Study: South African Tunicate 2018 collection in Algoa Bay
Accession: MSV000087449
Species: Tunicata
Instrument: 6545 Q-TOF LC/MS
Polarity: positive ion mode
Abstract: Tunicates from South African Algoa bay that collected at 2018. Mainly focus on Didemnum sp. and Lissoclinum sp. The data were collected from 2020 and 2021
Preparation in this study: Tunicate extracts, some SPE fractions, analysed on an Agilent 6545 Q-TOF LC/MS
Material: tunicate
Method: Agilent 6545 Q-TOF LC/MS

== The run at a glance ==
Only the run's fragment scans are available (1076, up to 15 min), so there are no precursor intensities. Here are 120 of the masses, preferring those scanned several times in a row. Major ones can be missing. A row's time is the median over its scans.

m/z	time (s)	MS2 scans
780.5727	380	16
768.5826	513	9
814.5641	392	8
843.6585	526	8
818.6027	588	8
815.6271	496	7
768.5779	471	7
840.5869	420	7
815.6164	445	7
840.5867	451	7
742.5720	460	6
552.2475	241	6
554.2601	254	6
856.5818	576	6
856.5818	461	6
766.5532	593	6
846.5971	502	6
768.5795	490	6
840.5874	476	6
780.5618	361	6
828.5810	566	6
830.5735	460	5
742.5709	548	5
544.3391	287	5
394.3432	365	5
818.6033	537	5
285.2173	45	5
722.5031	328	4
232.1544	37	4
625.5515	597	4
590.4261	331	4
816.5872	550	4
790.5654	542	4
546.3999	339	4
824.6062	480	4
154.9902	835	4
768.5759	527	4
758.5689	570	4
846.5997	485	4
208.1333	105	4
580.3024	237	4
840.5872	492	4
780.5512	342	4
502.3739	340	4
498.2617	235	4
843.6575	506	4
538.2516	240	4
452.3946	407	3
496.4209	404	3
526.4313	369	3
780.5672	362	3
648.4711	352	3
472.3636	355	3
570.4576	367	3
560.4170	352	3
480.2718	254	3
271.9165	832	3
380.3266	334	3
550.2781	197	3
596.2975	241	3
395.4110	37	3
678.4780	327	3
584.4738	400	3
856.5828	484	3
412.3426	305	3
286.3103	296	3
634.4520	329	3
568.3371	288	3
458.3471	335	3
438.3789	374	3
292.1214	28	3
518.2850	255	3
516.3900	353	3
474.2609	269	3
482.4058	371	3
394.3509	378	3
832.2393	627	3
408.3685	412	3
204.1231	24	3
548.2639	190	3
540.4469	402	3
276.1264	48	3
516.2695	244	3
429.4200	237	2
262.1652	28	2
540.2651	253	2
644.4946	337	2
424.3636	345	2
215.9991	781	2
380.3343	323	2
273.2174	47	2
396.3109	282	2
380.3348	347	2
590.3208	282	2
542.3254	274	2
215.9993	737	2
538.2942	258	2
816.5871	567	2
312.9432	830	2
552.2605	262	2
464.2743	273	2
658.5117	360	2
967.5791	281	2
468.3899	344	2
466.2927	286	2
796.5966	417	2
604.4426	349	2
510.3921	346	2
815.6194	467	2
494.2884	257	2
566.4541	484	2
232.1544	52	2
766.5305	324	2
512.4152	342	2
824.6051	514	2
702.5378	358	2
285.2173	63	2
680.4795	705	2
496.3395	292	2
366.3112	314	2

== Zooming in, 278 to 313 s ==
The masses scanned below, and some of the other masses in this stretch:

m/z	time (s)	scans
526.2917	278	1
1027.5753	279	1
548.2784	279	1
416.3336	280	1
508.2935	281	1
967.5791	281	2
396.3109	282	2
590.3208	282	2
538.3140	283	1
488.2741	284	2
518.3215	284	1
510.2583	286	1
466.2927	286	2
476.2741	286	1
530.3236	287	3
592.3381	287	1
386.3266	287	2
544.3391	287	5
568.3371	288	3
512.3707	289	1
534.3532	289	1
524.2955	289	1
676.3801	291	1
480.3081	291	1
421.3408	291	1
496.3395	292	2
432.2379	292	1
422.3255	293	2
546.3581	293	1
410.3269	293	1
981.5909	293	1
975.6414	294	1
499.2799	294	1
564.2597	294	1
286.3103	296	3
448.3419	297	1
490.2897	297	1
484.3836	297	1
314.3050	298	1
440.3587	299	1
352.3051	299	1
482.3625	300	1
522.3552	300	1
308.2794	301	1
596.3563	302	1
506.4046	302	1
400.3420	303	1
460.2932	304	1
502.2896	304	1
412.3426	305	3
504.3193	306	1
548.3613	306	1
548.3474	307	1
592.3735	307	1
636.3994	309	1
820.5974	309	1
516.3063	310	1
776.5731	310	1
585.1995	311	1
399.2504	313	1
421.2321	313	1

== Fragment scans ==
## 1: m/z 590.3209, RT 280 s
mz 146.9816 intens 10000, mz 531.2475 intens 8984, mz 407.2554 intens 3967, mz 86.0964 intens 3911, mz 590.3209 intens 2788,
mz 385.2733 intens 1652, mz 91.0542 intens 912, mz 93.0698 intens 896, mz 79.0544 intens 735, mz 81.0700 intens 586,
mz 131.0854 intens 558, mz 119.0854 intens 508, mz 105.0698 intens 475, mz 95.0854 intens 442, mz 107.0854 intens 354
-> A weak lead: LPC 22:6, C30H50NO7P, [M+Na]+.
Peak formulas, by exact mass:
590.3209: C30H50NNaO7P+ (precursor)
531.2475: C27H41NaO7P+
146.9816: C2H5NaO4P+
131.0854: C10H11+
119.0854: C9H11+
105.0698: C8H9+
95.0854: C7H11+
93.0698: C7H9+
91.0542: C7H7+
86.0964: C5H12N+
81.0700: C6H9+
79.0544: C6H7+

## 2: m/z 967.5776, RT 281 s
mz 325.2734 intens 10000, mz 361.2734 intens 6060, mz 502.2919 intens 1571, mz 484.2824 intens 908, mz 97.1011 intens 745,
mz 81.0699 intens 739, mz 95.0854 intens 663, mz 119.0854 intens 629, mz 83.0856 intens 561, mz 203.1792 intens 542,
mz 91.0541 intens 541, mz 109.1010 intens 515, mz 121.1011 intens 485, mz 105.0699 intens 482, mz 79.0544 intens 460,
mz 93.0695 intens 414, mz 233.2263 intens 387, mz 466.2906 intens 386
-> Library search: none. Formula: undetermined. Small ions: 119.0854 C9H11+, 109.1010 C8H13+, 97.1011 C7H13+, 95.0854 C7H11+, 91.0541 C7H7+, 83.0856 C6H11+, 81.0699 C6H9+.

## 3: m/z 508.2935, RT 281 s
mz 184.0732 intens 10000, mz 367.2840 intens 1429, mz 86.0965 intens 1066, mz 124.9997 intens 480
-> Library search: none. Formula candidates: C24H48NO6P2+ 0.21. Small ions: 86.0965 C5H12N+.

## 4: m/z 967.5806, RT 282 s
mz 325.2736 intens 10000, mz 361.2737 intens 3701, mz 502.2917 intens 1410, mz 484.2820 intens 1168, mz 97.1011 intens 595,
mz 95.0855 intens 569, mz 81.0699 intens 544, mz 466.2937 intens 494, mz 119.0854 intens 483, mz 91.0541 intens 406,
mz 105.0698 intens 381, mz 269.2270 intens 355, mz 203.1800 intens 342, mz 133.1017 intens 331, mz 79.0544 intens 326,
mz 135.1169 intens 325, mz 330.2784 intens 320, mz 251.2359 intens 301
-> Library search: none. Formula: undetermined. Small ions: 97.1011 C7H13+, 95.0855 C7H11+, 81.0699 C6H9+.

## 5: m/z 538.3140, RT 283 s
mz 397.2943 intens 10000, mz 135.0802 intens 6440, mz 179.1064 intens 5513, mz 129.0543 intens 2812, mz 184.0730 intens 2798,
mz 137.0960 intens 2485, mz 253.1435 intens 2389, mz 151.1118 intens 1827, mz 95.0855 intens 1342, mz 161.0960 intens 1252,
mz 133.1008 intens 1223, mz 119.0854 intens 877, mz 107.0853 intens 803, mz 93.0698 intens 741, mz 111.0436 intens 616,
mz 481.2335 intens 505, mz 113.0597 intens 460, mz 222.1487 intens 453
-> Best ion formula, uncertain: C25H49NO9P+.
Peak formulas, by exact mass:
397.2943: C23H41O5+
253.1435: C14H21O4+
222.1487: C13H20NO2+
179.1064: C11H15O2+
161.0960: C11H13O+
151.1118: C10H15O+
137.0960: C9H13O+
135.0802: C9H11O+
133.1008: C10H13+
129.0543: C6H9O3+
119.0854: C9H11+
113.0597: C6H9O2+
111.0436: C6H7O2+
107.0853: C8H11+
95.0855: C7H11+
93.0698: C7H9+

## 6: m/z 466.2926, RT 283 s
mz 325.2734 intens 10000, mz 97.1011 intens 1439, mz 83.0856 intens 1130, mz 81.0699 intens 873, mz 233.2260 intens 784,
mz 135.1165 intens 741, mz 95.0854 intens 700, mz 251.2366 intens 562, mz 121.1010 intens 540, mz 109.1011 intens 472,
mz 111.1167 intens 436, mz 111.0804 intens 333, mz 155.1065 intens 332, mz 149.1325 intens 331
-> lysophosphatidylethanolamine; LPE 17:1; C22H44NO7P; [M+H]+.
Peak formulas, by exact mass:
325.2734: C20H37O3+
251.2366: C17H31O+
233.2260: C17H29+
135.1165: C10H15+
121.1010: C9H13+
111.1167: C8H15+
109.1011: C8H13+
97.1011: C7H13+
95.0854: C7H11+
83.0856: C6H11+
81.0699: C6H9+

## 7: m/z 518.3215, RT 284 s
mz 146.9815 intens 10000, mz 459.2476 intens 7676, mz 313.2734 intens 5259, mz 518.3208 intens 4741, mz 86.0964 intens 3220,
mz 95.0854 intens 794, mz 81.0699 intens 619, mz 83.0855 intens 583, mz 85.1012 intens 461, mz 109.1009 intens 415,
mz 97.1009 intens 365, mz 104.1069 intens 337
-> Likely the lipid LPC 16:0 (C24H50NO7P, [M+Na]+).
Peak formulas, by exact mass:
518.3208: C24H50NNaO7P+ (precursor)
459.2476: C21H41NaO7P+
313.2734: C19H37O3+
146.9815: C2H5NaO4P+
109.1009: C8H13+
95.0854: C7H11+
86.0964: C5H12N+
85.1012: C6H13+
83.0855: C6H11+
81.0699: C6H9+

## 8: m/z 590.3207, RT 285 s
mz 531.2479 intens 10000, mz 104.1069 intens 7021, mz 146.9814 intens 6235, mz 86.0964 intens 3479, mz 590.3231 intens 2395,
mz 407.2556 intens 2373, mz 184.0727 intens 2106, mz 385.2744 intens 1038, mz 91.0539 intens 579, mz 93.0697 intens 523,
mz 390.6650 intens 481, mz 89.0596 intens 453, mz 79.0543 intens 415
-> A weak lead: LPC 22:6, C30H50NO7P, [M+Na]+.
Peak formulas, by exact mass:
590.3231: C30H50NNaO7P+ (precursor)
531.2479: C27H41NaO7P+
385.2744: C25H37O3+
146.9814: C2H5NaO4P+
104.1069: C5H14NO+
93.0697: C7H9+
91.0539: C7H7+
86.0964: C5H12N+
79.0543: C6H7+

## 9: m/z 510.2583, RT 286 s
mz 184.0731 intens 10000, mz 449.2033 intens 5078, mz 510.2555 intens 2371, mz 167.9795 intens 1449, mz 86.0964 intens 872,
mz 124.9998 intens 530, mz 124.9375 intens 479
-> Elutes with scan 6, and the two masses fit one molecule, C22H44NO7P, as [M+H]+ there and [M+2Na-H]+ here. From this scan alone: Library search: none. Formula candidates: C21H41N3O9P+ 0.17. Small ions: 86.0964 C5H12N+.

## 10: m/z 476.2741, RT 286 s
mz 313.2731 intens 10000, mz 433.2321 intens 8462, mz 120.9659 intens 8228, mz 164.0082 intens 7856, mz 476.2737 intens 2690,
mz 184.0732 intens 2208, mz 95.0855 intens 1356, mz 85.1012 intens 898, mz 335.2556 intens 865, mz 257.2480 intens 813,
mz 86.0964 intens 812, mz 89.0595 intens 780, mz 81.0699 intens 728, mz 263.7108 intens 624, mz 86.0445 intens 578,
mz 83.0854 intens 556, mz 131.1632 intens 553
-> The ion is C21H44NNaO7P+. Likely class: Glycerophospholipids.
Peak formulas, by exact mass:
476.2737: C21H44NNaO7P+ (precursor)
433.2321: C19H39NaO7P+
335.2556: C19H36NaO3+
313.2731: C19H37O3+
257.2480: C16H33O2+
164.0082: C2H8NNaO4P+
95.0855: C7H11+
89.0595: C4H9O2+
86.0964: C5H12N+
85.1012: C6H13+
83.0854: C6H11+
81.0699: C6H9+

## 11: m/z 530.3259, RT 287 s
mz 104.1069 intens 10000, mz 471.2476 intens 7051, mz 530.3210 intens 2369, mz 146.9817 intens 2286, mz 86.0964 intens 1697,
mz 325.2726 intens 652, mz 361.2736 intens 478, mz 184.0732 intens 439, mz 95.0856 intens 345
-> A weak lead: LPC 17:1, C25H50NO7P, [M+Na]+.
Peak formulas, by exact mass:
530.3210: C25H50NNaO7P+ (precursor)
471.2476: C22H41NaO7P+
361.2736: C23H37O3+
146.9817: C2H5NaO4P+
104.1069: C5H14NO+
86.0964: C5H12N+

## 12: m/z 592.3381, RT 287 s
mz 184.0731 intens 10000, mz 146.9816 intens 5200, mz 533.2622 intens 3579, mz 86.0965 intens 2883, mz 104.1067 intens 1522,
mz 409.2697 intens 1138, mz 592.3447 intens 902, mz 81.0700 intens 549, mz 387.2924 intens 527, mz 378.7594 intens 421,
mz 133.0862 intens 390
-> The ion is C30H52NNaO7P+. A better scan would help confirm this.
Peak formulas, by exact mass:
533.2622: C27H43NaO7P+
146.9816: C2H5NaO4P+
104.1067: C5H14NO+
86.0965: C5H12N+
81.0700: C6H9+

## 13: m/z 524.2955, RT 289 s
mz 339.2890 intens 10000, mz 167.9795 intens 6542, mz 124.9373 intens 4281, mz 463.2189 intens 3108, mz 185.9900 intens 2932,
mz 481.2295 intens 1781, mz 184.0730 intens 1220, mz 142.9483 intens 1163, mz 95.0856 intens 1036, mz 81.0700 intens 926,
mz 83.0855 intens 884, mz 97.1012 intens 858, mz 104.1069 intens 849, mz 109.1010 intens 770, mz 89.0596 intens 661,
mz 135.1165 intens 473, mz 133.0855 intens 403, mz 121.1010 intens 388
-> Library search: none. Formula: undetermined. Small ions: 109.1010 C8H13+, 104.1069 C5H14NO+, 97.1012 C7H13+, 95.0856 C7H11+, 89.0596 C4H9O2+, 83.0855 C6H11+, 81.0700 C6H9+.

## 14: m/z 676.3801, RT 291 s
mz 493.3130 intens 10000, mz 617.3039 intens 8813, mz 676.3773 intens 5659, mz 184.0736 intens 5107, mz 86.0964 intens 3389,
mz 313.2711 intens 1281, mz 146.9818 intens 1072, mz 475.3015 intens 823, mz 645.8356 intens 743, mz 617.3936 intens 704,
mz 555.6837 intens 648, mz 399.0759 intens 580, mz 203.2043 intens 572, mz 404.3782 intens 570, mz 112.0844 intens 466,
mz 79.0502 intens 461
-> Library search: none. Formula: undetermined. Neutral losses: C3H9N to 617.3039. Small ions: 86.0964 C5H12N+.

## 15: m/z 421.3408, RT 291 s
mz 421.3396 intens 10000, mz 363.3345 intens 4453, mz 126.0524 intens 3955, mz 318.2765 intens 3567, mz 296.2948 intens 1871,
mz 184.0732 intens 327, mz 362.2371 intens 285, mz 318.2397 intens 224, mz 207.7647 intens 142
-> [M+Na]+ of C23H46N2O3; probably pendecamaine, CCCCCCCCCCCCCCCC(=O)NCCC[N+](C)(C)CC(=O)[O-] or a near isomer.
Peak formulas, by exact mass:
421.3396: C23H46N2NaO3+ (precursor)
363.3345: C21H44N2NaO+
318.2765: C19H37NNaO+
318.2397: C18H33NNaO2+
296.2948: C19H38NO+
126.0524: C4H9NNaO2+

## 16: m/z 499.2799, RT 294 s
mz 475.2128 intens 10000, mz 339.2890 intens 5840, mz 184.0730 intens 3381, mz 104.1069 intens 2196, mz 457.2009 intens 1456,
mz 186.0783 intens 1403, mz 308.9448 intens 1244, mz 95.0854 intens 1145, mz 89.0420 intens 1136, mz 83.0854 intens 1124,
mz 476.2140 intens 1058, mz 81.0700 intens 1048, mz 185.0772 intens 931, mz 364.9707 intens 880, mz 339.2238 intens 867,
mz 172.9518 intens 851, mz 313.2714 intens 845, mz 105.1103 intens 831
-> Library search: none. Formula: undetermined. Small ions: 104.1069 C5H14NO+, 95.0854 C7H11+, 83.0854 C6H11+, 81.0700 C6H9+. Often a marker: 104.1069 (choline); isomers are possible.

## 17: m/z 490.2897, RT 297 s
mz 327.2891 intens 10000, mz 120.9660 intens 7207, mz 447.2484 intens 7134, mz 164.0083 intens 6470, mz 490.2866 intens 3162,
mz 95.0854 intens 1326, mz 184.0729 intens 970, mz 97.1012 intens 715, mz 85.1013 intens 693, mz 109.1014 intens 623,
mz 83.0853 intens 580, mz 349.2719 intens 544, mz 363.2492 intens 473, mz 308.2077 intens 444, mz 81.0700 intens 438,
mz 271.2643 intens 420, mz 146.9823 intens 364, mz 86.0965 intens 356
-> The ion is C22H46NNaO7P+. Likely class: Glycerophospholipids.
Peak formulas, by exact mass:
490.2866: C22H46NNaO7P+ (precursor)
447.2484: C20H41NaO7P+
349.2719: C20H38NaO3+
327.2891: C20H39O3+
271.2643: C17H35O2+
164.0083: C2H8NNaO4P+
109.1014: C8H13+
97.1012: C7H13+
95.0854: C7H11+
85.1013: C6H13+
83.0853: C6H11+
81.0700: C6H9+

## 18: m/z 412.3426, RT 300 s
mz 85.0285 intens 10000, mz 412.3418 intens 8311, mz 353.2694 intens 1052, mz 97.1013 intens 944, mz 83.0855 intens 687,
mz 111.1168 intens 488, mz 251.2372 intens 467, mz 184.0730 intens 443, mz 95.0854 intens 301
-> acylcarnitine; CAR 17:1; C24H45NO4; [M+H]+. Double-bond position and branching are not determined.
Peak formulas, by exact mass:
412.3418: C24H46NO4+ (precursor)
353.2694: C21H37O4+
251.2372: C17H31O+
111.1168: C8H15+
97.1013: C7H13+
85.0285: C4H5O2+
83.0855: C6H11+

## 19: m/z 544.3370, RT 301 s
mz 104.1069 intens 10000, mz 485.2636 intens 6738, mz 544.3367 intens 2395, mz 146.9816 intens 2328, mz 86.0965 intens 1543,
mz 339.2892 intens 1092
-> [M+Na]+ of LPC 18:1, C26H52NO7P; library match, given at the level the spectrum supports.
Peak formulas, by exact mass:
544.3367: C26H52NNaO7P+ (precursor)
485.2636: C23H43NaO7P+
339.2892: C21H39O3+
146.9816: C2H5NaO4P+
104.1069: C5H14NO+
86.0965: C5H12N+

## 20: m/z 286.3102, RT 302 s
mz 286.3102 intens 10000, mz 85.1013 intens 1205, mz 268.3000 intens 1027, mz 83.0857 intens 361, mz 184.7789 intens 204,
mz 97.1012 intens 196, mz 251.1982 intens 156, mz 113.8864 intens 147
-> Ion C18H40NO+, likely [M+H]+ of C18H39NO; structure open.
Peak formulas, by exact mass:
286.3102: C18H40NO+ (precursor)
268.3000: C18H38N+
97.1012: C7H13+
85.1013: C6H13+
83.0857: C6H11+

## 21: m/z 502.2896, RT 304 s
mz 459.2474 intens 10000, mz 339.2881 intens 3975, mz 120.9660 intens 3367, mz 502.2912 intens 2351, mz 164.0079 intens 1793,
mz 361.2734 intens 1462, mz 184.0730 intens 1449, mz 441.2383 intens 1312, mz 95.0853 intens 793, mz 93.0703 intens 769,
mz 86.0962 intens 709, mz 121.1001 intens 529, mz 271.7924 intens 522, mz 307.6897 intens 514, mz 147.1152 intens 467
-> The ion is C23H46NNaO7P+.
Peak formulas, by exact mass:
502.2912: C23H46NNaO7P+ (precursor)
459.2474: C21H41NaO7P+
441.2383: C21H39NaO6P+
164.0079: C2H8NNaO4P+
121.1001: C9H13+
95.0853: C7H11+
93.0703: C7H9+
86.0962: C5H12N+

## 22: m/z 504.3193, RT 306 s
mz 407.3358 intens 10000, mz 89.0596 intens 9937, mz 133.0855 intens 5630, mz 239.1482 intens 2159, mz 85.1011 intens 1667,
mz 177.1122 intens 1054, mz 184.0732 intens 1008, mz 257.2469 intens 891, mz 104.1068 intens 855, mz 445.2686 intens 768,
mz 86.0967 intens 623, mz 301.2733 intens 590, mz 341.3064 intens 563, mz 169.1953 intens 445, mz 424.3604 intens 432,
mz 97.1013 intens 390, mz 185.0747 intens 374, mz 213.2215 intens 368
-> [M+NH4]+ of C22H46O9S; probably C12-alkyl-5-ethoxy-sulfate, CCCCCCCCCCCCOCCOCCOCCOCCOCCOS(=O)(=O)O or a near isomer.
Peak formulas, by exact mass:
407.3358: C22H47O6+
341.3064: C21H41O3+
301.2733: C18H37O3+
257.2469: C16H33O2+
239.1482: C10H23O6+
177.1122: C8H17O4+
169.1953: C12H25+
133.0855: C6H13O3+
89.0596: C4H9O2+
85.1011: C6H13+

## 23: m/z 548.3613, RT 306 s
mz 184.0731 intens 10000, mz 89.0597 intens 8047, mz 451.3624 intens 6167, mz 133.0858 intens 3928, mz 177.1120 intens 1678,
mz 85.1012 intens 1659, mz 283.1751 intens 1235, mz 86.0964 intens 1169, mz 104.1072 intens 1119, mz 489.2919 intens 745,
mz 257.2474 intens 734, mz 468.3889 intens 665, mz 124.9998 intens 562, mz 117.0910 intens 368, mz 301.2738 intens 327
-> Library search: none. Formula candidates: C28H54NO7S+ 0.66. If C28H54NO7S+: fragments: 451.3624 C24H51O7+, 283.1751 C12H27O7+, 257.2474 C16H33O2+, 104.1072 C5H14NO+, 86.0964 C5H12N+, 85.1012 C6H13+.

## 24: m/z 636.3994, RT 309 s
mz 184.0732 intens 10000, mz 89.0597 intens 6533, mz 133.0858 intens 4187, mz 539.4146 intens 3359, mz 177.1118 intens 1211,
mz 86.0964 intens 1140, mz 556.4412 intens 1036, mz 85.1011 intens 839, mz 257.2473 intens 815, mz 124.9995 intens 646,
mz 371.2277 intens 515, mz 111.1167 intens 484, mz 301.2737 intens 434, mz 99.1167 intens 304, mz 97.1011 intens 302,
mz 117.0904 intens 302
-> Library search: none. Formula: undetermined. Neutral losses: SO3 to 556.4412. Small ions: 89.0597 C4H9O2+, 86.0964 C5H12N+, 85.1011 C6H13+. Often a marker: 89.0597 (polyethylene glycol unit); isomers are possible.

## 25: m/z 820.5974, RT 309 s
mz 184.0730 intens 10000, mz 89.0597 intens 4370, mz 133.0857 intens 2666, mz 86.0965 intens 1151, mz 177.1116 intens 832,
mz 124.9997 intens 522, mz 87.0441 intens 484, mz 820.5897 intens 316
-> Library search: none. Formula: undetermined. Small ions: 89.0597 C4H9O2+, 86.0965 C5H12N+. Often a marker: 89.0597 (polyethylene glycol unit); isomers are possible.

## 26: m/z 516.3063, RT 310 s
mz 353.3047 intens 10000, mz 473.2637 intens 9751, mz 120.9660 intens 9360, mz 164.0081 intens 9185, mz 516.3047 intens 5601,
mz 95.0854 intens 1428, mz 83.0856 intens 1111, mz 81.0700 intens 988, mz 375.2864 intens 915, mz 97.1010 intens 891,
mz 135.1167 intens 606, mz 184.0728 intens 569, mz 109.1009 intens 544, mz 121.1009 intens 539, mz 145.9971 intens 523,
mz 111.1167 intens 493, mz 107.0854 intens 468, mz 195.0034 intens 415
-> The ion is C24H48NNaO7P+.
Peak formulas, by exact mass:
516.3047: C24H48NNaO7P+ (precursor)
473.2637: C22H43NaO7P+
375.2864: C22H40NaO3+
353.3047: C22H41O3+
195.0034: C3H9NaO6P+
164.0081: C2H8NNaO4P+
145.9971: C2H6NNaO3P+
135.1167: C10H15+
121.1009: C9H13+
111.1167: C8H15+
109.1009: C8H13+
107.0854: C8H11+
97.1010: C7H13+
95.0854: C7H11+
83.0856: C6H11+
81.0700: C6H9+

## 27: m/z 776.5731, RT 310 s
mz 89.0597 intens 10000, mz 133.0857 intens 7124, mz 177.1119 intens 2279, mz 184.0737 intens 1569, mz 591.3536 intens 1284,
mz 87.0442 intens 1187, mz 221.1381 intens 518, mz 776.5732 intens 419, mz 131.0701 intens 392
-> Best ion formula, uncertain: C38H82NO14+.
Peak formulas, by exact mass:
776.5732: C38H82NO14+ (precursor)
221.1381: C10H21O5+
177.1119: C8H17O4+
133.0857: C6H13O3+
89.0597: C4H9O2+
87.0442: C4H7O2+
Candidates for C38H78O14 [M+NH4]+, with the chance of each:
CCCCCCCCCCCCOCCOCCOCCOCCOCCOCCOCCOCCOCCOCCOCCOCCOCCO: 0.42
other: 0.58

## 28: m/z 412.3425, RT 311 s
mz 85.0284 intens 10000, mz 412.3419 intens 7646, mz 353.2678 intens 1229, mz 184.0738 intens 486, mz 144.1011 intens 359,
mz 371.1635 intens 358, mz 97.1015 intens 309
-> acylcarnitine; CAR 17:1; C24H45NO4; [M+H]+.
Peak formulas, by exact mass:
412.3419: C24H46NO4+ (precursor)
353.2678: C21H37O4+
85.0284: C4H5O2+

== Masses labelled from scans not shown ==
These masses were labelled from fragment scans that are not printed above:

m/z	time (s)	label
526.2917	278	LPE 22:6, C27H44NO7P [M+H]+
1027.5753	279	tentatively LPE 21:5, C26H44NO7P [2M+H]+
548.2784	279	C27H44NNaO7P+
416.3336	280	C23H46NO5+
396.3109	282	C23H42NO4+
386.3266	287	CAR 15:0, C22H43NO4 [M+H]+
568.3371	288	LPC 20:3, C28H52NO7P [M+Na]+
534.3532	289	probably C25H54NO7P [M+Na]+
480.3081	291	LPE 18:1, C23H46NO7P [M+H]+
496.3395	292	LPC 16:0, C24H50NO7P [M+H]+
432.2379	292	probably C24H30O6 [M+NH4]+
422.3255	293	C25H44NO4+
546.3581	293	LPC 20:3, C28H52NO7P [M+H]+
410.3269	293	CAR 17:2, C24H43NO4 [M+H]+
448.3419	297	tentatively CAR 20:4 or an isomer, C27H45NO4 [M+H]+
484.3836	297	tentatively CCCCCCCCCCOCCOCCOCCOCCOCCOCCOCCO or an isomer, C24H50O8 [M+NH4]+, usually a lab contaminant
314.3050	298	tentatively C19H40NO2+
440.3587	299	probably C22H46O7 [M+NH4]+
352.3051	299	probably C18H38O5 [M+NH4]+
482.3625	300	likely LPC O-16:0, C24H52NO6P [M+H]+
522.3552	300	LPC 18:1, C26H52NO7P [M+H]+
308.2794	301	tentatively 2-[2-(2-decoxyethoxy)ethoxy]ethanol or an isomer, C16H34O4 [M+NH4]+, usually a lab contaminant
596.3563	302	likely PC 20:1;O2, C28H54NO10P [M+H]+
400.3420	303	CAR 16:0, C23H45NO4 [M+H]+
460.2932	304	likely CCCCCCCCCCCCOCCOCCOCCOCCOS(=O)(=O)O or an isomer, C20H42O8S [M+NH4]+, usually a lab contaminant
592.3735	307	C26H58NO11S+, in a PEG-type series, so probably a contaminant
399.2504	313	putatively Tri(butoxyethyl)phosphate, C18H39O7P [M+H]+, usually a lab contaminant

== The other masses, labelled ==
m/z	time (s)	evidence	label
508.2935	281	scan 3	unassigned
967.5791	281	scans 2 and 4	unassigned
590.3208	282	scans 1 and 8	tentatively LPC 22:6, C30H50NO7P [M+Na]+
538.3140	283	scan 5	tentatively C25H49NO9P+
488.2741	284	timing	probably [M+Na]+ of the molecule that gives 466.2927 (LPE 17:1)
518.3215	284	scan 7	likely LPC 16:0, C24H50NO7P [M+Na]+
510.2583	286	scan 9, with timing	probably [M+2Na-H]+ of the molecule that gives 466.2927 (LPE 17:1)
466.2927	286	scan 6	LPE 17:1, C22H44NO7P [M+H]+
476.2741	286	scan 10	C21H44NNaO7P+
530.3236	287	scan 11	tentatively LPC 17:1, C25H50NO7P [M+Na]+, often an added standard
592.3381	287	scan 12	probably C30H52NNaO7P+
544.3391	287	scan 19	putatively LPC 18:1, C26H52NO7P [M+Na]+
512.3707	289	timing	probably [M+H]+ of the molecule that gives 534.3532 (C25H54NO7P)
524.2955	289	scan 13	unassigned
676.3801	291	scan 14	unassigned
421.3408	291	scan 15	likely pendecamaine or an isomer, C23H46N2O3 [M+Na]+, usually a lab contaminant
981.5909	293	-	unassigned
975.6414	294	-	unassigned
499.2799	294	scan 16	unassigned
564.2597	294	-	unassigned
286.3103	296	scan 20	probably C18H39NO [M+H]+
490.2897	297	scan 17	C22H46NNaO7P+
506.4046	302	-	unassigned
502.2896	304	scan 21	C23H46NNaO7P+
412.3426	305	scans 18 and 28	CAR 17:1, C24H45NO4 [M+H]+
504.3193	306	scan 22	likely C12-alkyl-5-ethoxy-sulfate or an isomer, C22H46O9S [M+NH4]+, usually a lab contaminant
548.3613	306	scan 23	unassigned
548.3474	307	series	probably an ethoxylated polymer, in a series 44.026 Da apart in neutral mass
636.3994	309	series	probably an ethoxylated polymer, in a series 44.026 Da apart in neutral mass
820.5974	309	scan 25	unassigned
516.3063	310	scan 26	C24H48NNaO7P+
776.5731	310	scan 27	tentatively C38H82NO14+
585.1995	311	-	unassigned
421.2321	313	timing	probably [M+Na]+ of the molecule that gives 399.2504 (putatively Tri(butoxyethyl)phosphate), usually a lab contaminant

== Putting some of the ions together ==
- At 286 s, 3 masses probably come from one molecule, LPE 17:1 (C22H44NO7P): 466.2927 [M+H]+, 488.2741 [M+Na]+ and 510.2583 [M+2Na-H]+.
- At 289 s, 2 masses probably come from one molecule, C25H54NO7P: 534.3532 [M+Na]+ and 512.3707 [M+H]+.
- At 313 s, 2 masses probably come from one molecule, putatively Tri(butoxyethyl)phosphate (C18H39O7P), usually a lab contaminant: 399.2504 [M+H]+ and 421.2321 [M+Na]+.